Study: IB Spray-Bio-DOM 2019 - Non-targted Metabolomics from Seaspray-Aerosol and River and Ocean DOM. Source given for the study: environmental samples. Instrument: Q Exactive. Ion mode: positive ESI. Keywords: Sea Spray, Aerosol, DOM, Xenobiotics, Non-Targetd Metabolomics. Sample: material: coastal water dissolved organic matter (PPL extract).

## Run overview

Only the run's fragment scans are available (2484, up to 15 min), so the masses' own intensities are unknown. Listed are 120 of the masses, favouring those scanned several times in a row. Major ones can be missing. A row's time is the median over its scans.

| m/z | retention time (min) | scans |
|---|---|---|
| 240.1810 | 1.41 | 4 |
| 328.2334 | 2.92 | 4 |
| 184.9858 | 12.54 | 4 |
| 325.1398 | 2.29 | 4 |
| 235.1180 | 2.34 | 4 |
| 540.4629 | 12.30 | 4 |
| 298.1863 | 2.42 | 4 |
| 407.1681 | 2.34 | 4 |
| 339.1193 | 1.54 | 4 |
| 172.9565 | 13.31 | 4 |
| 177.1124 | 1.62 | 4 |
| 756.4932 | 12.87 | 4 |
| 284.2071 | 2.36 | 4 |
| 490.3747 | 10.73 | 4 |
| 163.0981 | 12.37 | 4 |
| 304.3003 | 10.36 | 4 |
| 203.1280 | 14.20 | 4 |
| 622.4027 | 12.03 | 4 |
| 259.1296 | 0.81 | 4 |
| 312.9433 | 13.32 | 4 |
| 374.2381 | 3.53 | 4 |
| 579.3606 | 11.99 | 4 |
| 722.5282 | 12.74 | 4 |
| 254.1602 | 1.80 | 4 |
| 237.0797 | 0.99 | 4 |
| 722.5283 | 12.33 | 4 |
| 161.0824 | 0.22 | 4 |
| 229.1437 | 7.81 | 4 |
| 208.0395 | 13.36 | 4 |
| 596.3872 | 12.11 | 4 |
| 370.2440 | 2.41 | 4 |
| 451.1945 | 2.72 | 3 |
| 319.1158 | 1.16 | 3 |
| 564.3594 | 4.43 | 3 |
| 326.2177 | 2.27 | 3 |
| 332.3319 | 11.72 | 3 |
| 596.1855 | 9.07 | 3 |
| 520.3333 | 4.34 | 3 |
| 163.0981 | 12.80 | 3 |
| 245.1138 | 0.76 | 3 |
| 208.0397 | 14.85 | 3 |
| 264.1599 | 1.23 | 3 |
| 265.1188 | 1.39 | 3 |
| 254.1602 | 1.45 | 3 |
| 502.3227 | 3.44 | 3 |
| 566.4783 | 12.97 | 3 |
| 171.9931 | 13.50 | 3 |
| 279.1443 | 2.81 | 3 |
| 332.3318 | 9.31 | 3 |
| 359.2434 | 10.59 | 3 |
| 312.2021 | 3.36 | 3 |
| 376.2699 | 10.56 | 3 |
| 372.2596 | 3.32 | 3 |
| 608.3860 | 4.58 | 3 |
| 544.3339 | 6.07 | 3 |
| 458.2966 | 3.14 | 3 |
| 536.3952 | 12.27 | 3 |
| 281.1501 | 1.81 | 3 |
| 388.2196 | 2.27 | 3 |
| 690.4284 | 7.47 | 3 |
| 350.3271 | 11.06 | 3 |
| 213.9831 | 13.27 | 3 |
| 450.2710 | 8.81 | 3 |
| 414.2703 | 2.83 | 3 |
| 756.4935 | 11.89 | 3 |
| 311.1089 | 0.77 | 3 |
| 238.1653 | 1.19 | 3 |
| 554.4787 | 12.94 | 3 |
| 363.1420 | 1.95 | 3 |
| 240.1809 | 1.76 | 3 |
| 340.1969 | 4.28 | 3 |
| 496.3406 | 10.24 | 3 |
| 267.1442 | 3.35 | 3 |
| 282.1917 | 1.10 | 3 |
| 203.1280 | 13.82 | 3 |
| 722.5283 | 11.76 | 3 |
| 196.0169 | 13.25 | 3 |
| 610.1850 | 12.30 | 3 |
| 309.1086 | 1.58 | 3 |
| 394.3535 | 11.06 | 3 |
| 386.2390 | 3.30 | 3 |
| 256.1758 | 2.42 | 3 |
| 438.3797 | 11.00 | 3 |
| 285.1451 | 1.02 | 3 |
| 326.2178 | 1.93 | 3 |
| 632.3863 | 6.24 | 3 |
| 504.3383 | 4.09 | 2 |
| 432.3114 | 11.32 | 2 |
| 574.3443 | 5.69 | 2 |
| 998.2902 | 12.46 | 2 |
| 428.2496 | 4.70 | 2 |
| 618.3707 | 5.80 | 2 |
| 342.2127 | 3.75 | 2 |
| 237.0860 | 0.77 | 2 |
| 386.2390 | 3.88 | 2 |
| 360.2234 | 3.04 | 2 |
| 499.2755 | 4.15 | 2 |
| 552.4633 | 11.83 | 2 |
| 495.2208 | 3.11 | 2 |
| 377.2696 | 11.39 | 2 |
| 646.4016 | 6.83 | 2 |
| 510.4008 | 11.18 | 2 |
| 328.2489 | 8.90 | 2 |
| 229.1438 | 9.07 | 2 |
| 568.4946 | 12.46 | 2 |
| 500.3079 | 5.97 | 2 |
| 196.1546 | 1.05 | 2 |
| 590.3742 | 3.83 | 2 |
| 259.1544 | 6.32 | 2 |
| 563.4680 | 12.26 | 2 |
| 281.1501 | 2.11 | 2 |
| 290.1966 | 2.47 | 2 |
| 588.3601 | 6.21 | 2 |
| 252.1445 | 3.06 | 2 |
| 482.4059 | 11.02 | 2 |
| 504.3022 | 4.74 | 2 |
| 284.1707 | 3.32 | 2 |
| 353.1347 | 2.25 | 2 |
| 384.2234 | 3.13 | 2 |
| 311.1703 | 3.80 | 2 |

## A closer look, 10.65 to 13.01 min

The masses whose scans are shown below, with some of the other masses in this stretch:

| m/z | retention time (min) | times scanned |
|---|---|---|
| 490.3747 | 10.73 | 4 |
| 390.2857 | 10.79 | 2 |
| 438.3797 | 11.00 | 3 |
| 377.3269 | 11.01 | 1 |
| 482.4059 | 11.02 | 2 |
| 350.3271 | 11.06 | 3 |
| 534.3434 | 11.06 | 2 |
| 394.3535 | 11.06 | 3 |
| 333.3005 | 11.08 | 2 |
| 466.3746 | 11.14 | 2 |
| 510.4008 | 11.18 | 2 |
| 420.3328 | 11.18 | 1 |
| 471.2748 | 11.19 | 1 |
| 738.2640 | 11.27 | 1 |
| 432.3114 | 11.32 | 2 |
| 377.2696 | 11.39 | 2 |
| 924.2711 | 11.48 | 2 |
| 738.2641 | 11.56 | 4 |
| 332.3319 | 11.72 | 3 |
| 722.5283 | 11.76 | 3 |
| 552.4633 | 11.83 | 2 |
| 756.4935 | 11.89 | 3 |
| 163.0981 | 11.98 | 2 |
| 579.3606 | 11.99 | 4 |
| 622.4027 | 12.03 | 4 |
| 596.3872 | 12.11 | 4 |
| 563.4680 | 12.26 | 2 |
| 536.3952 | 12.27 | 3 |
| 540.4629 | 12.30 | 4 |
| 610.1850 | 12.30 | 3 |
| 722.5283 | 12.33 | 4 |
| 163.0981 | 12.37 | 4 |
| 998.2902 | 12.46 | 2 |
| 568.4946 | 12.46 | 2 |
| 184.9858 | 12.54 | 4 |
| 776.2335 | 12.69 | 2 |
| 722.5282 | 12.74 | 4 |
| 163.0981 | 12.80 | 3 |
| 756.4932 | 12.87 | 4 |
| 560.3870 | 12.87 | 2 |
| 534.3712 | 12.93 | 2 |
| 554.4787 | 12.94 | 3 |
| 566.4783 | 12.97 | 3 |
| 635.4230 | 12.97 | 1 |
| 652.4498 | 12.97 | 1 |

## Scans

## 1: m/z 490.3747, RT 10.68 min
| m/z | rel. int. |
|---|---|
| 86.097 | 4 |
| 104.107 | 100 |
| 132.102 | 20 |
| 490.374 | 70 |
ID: [M+H]+ of C26H51NO7; probably LDGCC 16:0, CCCCCCCCCCCCCCCC(=O)OCC(O)COC(OCC[N+](C)(C)C)C(=O)[O-] or a near isomer.
Assigned peaks: m/z 490.374 C26H52NO7+ precursor; m/z 132.102 C6H14NO2+; m/z 104.107 C5H14NO+

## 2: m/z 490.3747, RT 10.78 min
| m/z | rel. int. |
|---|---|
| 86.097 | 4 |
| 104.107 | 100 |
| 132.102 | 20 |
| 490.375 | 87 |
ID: [M+H]+ of C26H51NO7; probably LDGCC 16:0, CCCCCCCCCCCCCCCC(=O)OCC(O)COC(OCC[N+](C)(C)C)C(=O)[O-] or a near isomer.
Assigned peaks: m/z 490.375 C26H52NO7+ precursor; m/z 132.102 C6H14NO2+; m/z 104.107 C5H14NO+

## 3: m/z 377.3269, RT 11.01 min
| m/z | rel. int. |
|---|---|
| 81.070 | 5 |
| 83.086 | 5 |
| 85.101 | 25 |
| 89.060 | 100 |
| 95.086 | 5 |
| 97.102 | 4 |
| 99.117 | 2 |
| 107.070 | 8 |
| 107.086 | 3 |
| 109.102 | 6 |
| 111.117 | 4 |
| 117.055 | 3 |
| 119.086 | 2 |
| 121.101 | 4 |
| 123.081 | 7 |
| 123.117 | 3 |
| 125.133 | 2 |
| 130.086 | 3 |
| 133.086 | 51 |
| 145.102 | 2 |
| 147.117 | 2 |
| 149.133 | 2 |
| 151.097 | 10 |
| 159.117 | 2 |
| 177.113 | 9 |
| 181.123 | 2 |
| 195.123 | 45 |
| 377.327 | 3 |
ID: Tentatively 2-[2-[2-(2-tridecoxyethoxy)ethoxy]ethoxy]ethanol, CCCCCCCCCCCCCOCCOCCOCCOCCO or a related isomer (C21H44O5, [M+H]+). Class: Organooxygen compounds.
Assigned peaks: m/z 377.327 C21H45O5+ precursor; m/z 195.123 C8H19O5+; m/z 151.097 C6H15O4+; m/z 123.081 C8H11O+; m/z 121.101 C9H13+; m/z 109.102 C8H13+; m/z 107.070 C4H11O3+; m/z 95.086 C7H11+; m/z 85.101 C6H13+; m/z 83.086 C6H11+; m/z 81.070 C6H9+

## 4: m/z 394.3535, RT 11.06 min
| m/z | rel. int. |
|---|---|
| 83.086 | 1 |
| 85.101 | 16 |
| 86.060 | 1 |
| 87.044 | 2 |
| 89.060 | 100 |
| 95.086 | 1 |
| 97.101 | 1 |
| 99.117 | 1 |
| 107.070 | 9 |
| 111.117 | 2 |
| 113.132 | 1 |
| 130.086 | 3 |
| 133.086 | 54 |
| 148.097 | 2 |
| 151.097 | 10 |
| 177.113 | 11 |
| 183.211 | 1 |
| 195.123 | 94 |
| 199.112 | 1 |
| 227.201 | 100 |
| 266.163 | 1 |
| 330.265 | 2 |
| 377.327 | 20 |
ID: Appears at about the same time as scan 3, and together they fit one molecule, C21H44O5, as [M+H]+ there and [M+NH4]+ here. So this ion is probably C21H48NO5+.
Possible structures for C21H44O5 [M+NH4]+ (probability): 2-[2-[2-(2-tridecoxyethoxy)ethoxy]ethoxy]ethanol, CCCCCCCCCCCCCOCCOCCOCCOCCO, p=0.13; 2-[2-[2-(2-tridecan-7-yloxyethoxy)ethoxy]ethoxy]ethanol, CCCCCCC(CCCCCC)OCCOCCOCCOCCO, p=0.06; CCCCCCCCCCCC(C)OCCOCCOCCOCCO (in silico), p=0.04; not listed, p=0.77
Assigned peaks: m/z 377.327 C21H45O5+ loss of NH3; m/z 195.123 C8H19O5+; m/z 151.097 C6H15O4+; m/z 107.070 C4H11O3+; m/z 85.101 C6H13+

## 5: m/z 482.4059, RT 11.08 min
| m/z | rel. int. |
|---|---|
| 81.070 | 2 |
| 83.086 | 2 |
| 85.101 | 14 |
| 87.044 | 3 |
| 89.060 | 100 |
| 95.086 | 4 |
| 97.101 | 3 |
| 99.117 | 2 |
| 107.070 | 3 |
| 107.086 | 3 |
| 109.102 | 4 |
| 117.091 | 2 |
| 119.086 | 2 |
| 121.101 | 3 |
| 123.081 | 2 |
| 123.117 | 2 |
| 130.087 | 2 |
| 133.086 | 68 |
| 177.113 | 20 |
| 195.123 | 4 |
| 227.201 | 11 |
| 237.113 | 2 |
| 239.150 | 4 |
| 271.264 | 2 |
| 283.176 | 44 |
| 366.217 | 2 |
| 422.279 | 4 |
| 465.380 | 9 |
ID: Likely formula C25H52O7 ([M+NH4]+, ion C25H56NO7+).
Possible structures for C25H52O7 [M+NH4]+ (probability): CCCCCCCCCCCCCOCCOCCOCCOCCOCCOCCO, p=0.13; CCCCCCCCCCCC(C)OCCOCCOCCOCCOCCOCCO (in silico), p=0.07; not listed, p=0.80
Assigned peaks: m/z 465.380 C25H53O7+ loss of NH3; m/z 283.176 C12H27O7+; m/z 239.150 C10H23O6+; m/z 227.201 C14H27O2+; m/z 109.102 C8H13+; m/z 95.086 C7H11+; m/z 85.101 C6H13+

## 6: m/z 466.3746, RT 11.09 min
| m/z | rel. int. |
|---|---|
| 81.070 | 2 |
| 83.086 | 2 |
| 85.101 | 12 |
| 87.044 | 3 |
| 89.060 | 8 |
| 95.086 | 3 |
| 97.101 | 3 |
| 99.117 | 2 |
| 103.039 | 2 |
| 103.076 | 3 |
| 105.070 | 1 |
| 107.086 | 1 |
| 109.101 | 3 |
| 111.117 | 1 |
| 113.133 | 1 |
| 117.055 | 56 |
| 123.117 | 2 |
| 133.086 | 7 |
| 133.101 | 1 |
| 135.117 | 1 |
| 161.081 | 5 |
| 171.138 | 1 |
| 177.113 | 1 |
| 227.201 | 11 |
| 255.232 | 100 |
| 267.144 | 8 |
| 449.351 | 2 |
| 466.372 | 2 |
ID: Likely formula C24H48O7 ([M+NH4]+, ion C24H52NO7+). This scan alone may not settle the call.
Possible structures for C24H48O7 [M+NH4]+ (probability): CCCCCCCCCCCCCOCCOCCOCCOCCOCC(=O)OC, p=0.26; not listed, p=0.74
Assigned peaks: m/z 466.372 C24H52NO7+ precursor; m/z 267.144 C11H23O7+; m/z 255.232 C16H31O2+; m/z 227.201 C14H27O2+; m/z 161.081 C7H13O4+; m/z 117.055 C5H9O3+; m/z 85.101 C6H13+

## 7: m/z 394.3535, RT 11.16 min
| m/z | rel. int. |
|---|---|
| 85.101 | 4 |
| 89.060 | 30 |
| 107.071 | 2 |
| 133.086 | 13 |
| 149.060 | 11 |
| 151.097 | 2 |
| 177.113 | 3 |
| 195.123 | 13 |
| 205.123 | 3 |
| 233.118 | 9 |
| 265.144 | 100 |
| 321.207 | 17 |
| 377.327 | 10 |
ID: Appears at about the same time as scan 3, and together they fit one molecule, C21H44O5, as [M+H]+ there and [M+NH4]+ here. So this ion is probably C21H48NO5+.

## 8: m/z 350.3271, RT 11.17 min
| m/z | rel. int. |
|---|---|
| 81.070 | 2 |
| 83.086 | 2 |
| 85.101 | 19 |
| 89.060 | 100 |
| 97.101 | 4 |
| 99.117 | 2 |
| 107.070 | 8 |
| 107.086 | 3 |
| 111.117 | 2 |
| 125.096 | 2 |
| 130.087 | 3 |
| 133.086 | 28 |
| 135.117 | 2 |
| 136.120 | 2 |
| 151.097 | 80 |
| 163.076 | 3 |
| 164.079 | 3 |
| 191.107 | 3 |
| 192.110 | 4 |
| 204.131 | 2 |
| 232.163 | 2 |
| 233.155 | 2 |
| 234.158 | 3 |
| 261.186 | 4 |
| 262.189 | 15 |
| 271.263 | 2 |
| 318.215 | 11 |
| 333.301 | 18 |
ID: Tentatively 2-[2-(2-tridecoxyethoxy)ethoxy]ethanol, CCCCCCCCCCCCCOCCOCCOCCO or a related isomer (C19H40O4, [M+NH4]+). Class: Organooxygen compounds.
Assigned peaks: m/z 333.301 C19H41O4+ loss of NH3; m/z 151.097 C6H15O4+; m/z 107.070 C4H11O3+; m/z 85.101 C6H13+

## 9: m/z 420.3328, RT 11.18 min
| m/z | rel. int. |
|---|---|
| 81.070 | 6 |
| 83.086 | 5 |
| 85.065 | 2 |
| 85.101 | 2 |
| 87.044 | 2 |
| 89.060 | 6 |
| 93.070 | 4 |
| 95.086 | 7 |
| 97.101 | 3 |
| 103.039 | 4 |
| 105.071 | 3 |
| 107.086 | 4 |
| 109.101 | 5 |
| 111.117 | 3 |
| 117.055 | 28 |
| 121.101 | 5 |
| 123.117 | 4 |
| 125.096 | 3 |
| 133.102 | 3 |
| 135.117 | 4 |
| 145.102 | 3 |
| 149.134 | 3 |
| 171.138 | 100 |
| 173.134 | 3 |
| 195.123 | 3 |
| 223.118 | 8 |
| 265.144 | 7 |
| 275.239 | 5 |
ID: Likely formula C22H42O6 ([M+NH4]+, ion C22H46NO6+).
Assigned peaks: m/z 223.118 C9H19O6+; m/z 171.138 C10H19O2+; m/z 135.117 C10H15+; m/z 121.101 C9H13+; m/z 117.055 C5H9O3+; m/z 109.101 C8H13+; m/z 103.039 C4H7O3+; m/z 95.086 C7H11+; m/z 83.086 C6H11+; m/z 81.070 C6H9+

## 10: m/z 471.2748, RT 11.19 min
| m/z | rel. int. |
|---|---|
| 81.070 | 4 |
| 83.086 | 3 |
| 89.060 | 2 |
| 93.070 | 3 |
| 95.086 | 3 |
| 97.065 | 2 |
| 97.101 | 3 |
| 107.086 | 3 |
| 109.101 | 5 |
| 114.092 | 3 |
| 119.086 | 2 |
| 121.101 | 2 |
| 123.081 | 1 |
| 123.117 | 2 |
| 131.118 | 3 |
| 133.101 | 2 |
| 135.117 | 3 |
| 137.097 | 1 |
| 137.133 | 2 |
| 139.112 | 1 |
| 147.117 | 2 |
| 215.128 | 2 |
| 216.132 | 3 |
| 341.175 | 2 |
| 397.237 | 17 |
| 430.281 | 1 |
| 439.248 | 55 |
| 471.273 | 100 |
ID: Best ion formula, uncertain: C28H39O6+.
Assigned peaks: m/z 471.273 C28H39O6+ precursor; m/z 439.248 C27H35O5+ loss of CH4O; m/z 397.237 C25H33O4+ loss of C3H6O2; m/z 135.117 C10H15+; m/z 121.101 C9H13+; m/z 119.086 C9H11+; m/z 109.101 C8H13+; m/z 107.086 C8H11+; m/z 97.101 C7H13+; m/z 95.086 C7H11+; m/z 93.070 C7H9+; m/z 83.086 C6H11+; m/z 81.070 C6H9+

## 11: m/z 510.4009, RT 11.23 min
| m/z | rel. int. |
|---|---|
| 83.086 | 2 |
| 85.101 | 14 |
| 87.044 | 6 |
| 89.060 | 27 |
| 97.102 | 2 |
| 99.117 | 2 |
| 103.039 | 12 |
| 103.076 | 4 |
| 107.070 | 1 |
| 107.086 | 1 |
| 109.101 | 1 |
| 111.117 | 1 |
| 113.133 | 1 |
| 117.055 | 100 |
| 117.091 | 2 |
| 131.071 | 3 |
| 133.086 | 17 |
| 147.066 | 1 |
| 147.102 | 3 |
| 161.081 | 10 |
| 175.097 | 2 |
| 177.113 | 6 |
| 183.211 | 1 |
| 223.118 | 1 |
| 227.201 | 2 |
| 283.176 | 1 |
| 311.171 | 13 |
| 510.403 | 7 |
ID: Tentatively CCCCCCCCCCCCCOCCOCCOCCOCCOCCOCC(=O)OC or a related isomer (C26H52O8, [M+NH4]+). Class: Carboxylic acids and derivatives.
Assigned peaks: m/z 510.403 C26H56NO8+ precursor; m/z 311.171 C13H27O8+; m/z 177.113 C8H17O4+; m/z 161.081 C7H13O4+; m/z 117.055 C5H9O3+; m/z 103.076 C5H11O2+; m/z 103.039 C4H7O3+; m/z 89.060 C4H9O2+; m/z 87.044 C4H7O2+; m/z 85.101 C6H13+

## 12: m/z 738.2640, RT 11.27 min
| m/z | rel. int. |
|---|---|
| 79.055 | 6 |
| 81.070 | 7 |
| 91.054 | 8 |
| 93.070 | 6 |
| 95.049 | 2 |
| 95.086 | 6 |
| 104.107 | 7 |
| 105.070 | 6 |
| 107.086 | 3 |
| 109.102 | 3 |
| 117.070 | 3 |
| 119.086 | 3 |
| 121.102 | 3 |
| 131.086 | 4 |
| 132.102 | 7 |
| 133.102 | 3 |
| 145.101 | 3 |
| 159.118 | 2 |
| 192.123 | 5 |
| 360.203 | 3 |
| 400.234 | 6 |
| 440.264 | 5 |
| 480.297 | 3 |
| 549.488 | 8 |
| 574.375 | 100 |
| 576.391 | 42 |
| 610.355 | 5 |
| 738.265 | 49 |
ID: Small ions: 132.102 C6H14NO2+, 105.070 C8H9+, 104.107 C5H14NO+, 95.086 C7H11+, 93.070 C7H9+, 91.054 C7H7+, 81.070 C6H9+, 79.055 C6H7+.

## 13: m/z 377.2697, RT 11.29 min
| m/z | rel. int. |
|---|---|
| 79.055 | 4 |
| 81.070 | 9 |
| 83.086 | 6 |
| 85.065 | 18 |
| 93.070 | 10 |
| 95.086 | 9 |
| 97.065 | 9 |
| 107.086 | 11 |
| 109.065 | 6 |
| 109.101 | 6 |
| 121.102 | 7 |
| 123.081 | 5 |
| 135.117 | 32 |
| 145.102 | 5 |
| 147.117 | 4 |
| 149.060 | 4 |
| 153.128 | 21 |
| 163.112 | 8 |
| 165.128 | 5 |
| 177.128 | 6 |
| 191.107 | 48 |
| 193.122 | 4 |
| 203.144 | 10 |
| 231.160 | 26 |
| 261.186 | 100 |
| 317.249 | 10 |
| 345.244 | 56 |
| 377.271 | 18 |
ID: Likely formula C23H36O4 ([M+H]+, ion C23H37O4+).
Assigned peaks: m/z 377.271 C23H37O4+ precursor; m/z 345.244 C22H33O3+ loss of CH4O; m/z 317.249 C21H33O2+ loss of C2H4O2; m/z 261.186 C17H25O2+; m/z 231.160 C12H23O4+; m/z 203.144 C14H19O+; m/z 191.107 C12H15O2+; m/z 177.128 C12H17O+; m/z 165.128 C11H17O+; m/z 163.112 C11H15O+; m/z 153.128 C10H17O+; m/z 145.102 C11H13+; m/z 135.117 C10H15+; m/z 123.081 C8H11O+; m/z 121.102 C9H13+; m/z 109.101 C8H13+; m/z 109.065 C7H9O+; m/z 107.086 C8H11+; m/z 97.065 C6H9O+; m/z 95.086 C7H11+; m/z 93.070 C7H9+; m/z 85.065 C5H9O+; m/z 83.086 C6H11+; m/z 81.070 C6H9+; m/z 79.055 C6H7+

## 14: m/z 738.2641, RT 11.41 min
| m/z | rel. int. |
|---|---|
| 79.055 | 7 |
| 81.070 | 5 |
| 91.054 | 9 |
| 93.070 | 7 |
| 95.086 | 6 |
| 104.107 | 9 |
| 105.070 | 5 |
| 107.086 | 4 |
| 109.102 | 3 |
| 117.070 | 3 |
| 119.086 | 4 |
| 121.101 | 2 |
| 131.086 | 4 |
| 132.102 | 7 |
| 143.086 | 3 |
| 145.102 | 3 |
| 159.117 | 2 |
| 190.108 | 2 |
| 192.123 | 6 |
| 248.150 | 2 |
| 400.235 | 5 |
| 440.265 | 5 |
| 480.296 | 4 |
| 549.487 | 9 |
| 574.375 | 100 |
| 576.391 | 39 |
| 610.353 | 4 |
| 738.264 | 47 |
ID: Small ions: 132.102 C6H14NO2+, 104.107 C5H14NO+, 95.086 C7H11+, 93.070 C7H9+, 91.054 C7H7+, 79.055 C6H7+.

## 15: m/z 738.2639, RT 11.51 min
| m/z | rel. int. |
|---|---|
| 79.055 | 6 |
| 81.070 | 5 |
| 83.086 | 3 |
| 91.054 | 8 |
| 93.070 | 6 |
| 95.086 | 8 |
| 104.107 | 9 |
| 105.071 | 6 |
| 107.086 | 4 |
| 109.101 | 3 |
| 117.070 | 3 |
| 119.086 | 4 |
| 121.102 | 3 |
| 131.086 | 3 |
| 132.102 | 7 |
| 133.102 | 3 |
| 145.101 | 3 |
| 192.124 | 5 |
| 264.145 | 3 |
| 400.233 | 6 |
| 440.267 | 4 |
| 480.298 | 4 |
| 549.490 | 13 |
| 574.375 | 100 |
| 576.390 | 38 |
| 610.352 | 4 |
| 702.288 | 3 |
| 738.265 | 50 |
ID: Small ions: 132.102 C6H14NO2+, 104.107 C5H14NO+, 95.086 C7H11+, 93.070 C7H9+, 91.054 C7H7+, 81.070 C6H9+, 79.055 C6H7+.

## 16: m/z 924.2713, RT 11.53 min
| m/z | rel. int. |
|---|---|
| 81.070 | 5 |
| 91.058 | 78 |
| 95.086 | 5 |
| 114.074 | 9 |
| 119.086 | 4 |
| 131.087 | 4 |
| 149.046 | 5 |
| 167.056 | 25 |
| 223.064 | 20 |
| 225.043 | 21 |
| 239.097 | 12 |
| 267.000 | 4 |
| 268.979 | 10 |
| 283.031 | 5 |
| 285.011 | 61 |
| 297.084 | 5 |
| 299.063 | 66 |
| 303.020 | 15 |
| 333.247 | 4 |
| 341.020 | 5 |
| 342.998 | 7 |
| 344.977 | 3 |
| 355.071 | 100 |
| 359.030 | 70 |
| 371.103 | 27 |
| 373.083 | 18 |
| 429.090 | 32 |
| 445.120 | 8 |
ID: Reads as siloxane background ion.

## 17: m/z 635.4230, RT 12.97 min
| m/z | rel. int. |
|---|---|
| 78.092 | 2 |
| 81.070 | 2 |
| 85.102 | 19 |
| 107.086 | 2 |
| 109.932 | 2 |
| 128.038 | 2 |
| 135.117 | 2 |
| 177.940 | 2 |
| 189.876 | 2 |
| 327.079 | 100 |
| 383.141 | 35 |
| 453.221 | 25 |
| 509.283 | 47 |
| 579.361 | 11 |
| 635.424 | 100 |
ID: Mass differences fit C4H8 to 579.361. Small ions: 85.102 C6H13+.

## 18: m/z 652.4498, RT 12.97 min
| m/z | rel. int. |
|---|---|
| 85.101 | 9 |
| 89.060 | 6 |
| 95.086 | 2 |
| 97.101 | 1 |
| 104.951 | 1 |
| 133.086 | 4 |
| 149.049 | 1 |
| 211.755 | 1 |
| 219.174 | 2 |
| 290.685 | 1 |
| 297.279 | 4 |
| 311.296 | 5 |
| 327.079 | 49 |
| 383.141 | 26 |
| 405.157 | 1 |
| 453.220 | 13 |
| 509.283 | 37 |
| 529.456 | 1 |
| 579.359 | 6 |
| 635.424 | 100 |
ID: Mass differences fit NH3 to 635.424. Small ions: 89.060 C4H9O2+, 85.101 C6H13+.

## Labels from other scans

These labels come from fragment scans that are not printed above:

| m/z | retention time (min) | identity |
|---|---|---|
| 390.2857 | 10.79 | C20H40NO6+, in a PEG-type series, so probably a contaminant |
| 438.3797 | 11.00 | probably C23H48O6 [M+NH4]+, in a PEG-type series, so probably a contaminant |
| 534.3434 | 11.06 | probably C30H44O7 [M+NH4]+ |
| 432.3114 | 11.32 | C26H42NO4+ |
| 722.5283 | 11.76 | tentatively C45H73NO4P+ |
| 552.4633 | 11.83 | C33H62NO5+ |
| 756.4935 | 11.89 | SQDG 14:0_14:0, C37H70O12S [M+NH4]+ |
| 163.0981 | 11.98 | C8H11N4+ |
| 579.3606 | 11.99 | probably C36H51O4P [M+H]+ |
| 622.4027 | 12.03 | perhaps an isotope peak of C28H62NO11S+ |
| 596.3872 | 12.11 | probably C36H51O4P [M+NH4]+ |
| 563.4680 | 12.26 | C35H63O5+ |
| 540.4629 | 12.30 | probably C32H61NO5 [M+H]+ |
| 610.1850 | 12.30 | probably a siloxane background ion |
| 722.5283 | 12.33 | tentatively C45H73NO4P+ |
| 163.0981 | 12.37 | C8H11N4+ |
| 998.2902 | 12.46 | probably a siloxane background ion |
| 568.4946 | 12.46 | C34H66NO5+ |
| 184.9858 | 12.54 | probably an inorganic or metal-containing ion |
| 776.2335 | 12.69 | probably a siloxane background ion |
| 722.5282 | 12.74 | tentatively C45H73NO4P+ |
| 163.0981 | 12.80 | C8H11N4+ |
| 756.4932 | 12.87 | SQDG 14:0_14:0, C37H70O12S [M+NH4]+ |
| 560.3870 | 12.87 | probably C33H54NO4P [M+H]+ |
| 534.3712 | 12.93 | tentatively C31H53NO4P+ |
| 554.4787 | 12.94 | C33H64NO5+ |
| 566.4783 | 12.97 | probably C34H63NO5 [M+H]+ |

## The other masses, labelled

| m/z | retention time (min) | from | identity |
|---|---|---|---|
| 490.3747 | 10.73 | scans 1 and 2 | likely LDGCC 16:0 or an isomer, C26H51NO7 [M+H]+ |
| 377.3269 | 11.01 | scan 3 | tentatively 2-[2-[2-(2-tridecoxyethoxy)ethoxy]ethoxy]ethanol or an isomer, C21H44O5 [M+H]+, usually a lab contaminant |
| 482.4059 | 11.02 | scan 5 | probably C25H52O7 [M+NH4]+, in a PEG-type series, so probably a contaminant |
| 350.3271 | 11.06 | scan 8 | tentatively 2-[2-(2-tridecoxyethoxy)ethoxy]ethanol or an isomer, C19H40O4 [M+NH4]+, usually a lab contaminant |
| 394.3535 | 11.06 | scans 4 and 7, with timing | probably [M+NH4]+ of the molecule that gives 377.3269 (C21H44O5), usually a lab contaminant |
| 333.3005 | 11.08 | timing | probably [M+H]+ of the molecule that gives 350.3271 (tentatively 2-[2-(2-tridecoxyethoxy)ethoxy]ethanol or an isomer), usually a lab contaminant |
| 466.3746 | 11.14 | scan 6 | probably C24H48O7 [M+NH4]+ |
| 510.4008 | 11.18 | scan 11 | tentatively CCCCCCCCCCCCCOCCOCCOCCOCCOCCOCC(=O)OC or an isomer, C26H52O8 [M+NH4]+, usually a lab contaminant |
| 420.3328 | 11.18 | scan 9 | probably C22H42O6 [M+NH4]+ |
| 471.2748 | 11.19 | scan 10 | tentatively C28H39O6+ |
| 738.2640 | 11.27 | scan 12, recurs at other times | unassigned (perhaps background, or a peak's tail) |
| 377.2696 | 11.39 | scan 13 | probably C23H36O4 [M+H]+ |
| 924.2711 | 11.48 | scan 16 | probably a siloxane background ion |
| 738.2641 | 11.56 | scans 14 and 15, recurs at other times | unassigned (perhaps background, or a peak's tail) |
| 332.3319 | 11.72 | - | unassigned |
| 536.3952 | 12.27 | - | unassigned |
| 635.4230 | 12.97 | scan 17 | unassigned |
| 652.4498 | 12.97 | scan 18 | unassigned |

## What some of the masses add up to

- At 11.01 min, 2 masses probably come from one molecule, tentatively 2-[2-[2-(2-tridecoxyethoxy)ethoxy]ethoxy]ethanol or an isomer (C21H44O5), usually a lab contaminant: 377.3269 [M+H]+ and 394.3535 [M+NH4]+.
- At 11.06 min, 2 masses probably come from one molecule, tentatively 2-[2-(2-tridecoxyethoxy)ethoxy]ethanol or an isomer (C19H40O4), usually a lab contaminant: 350.3271 [M+NH4]+ and 333.3005 [M+H]+.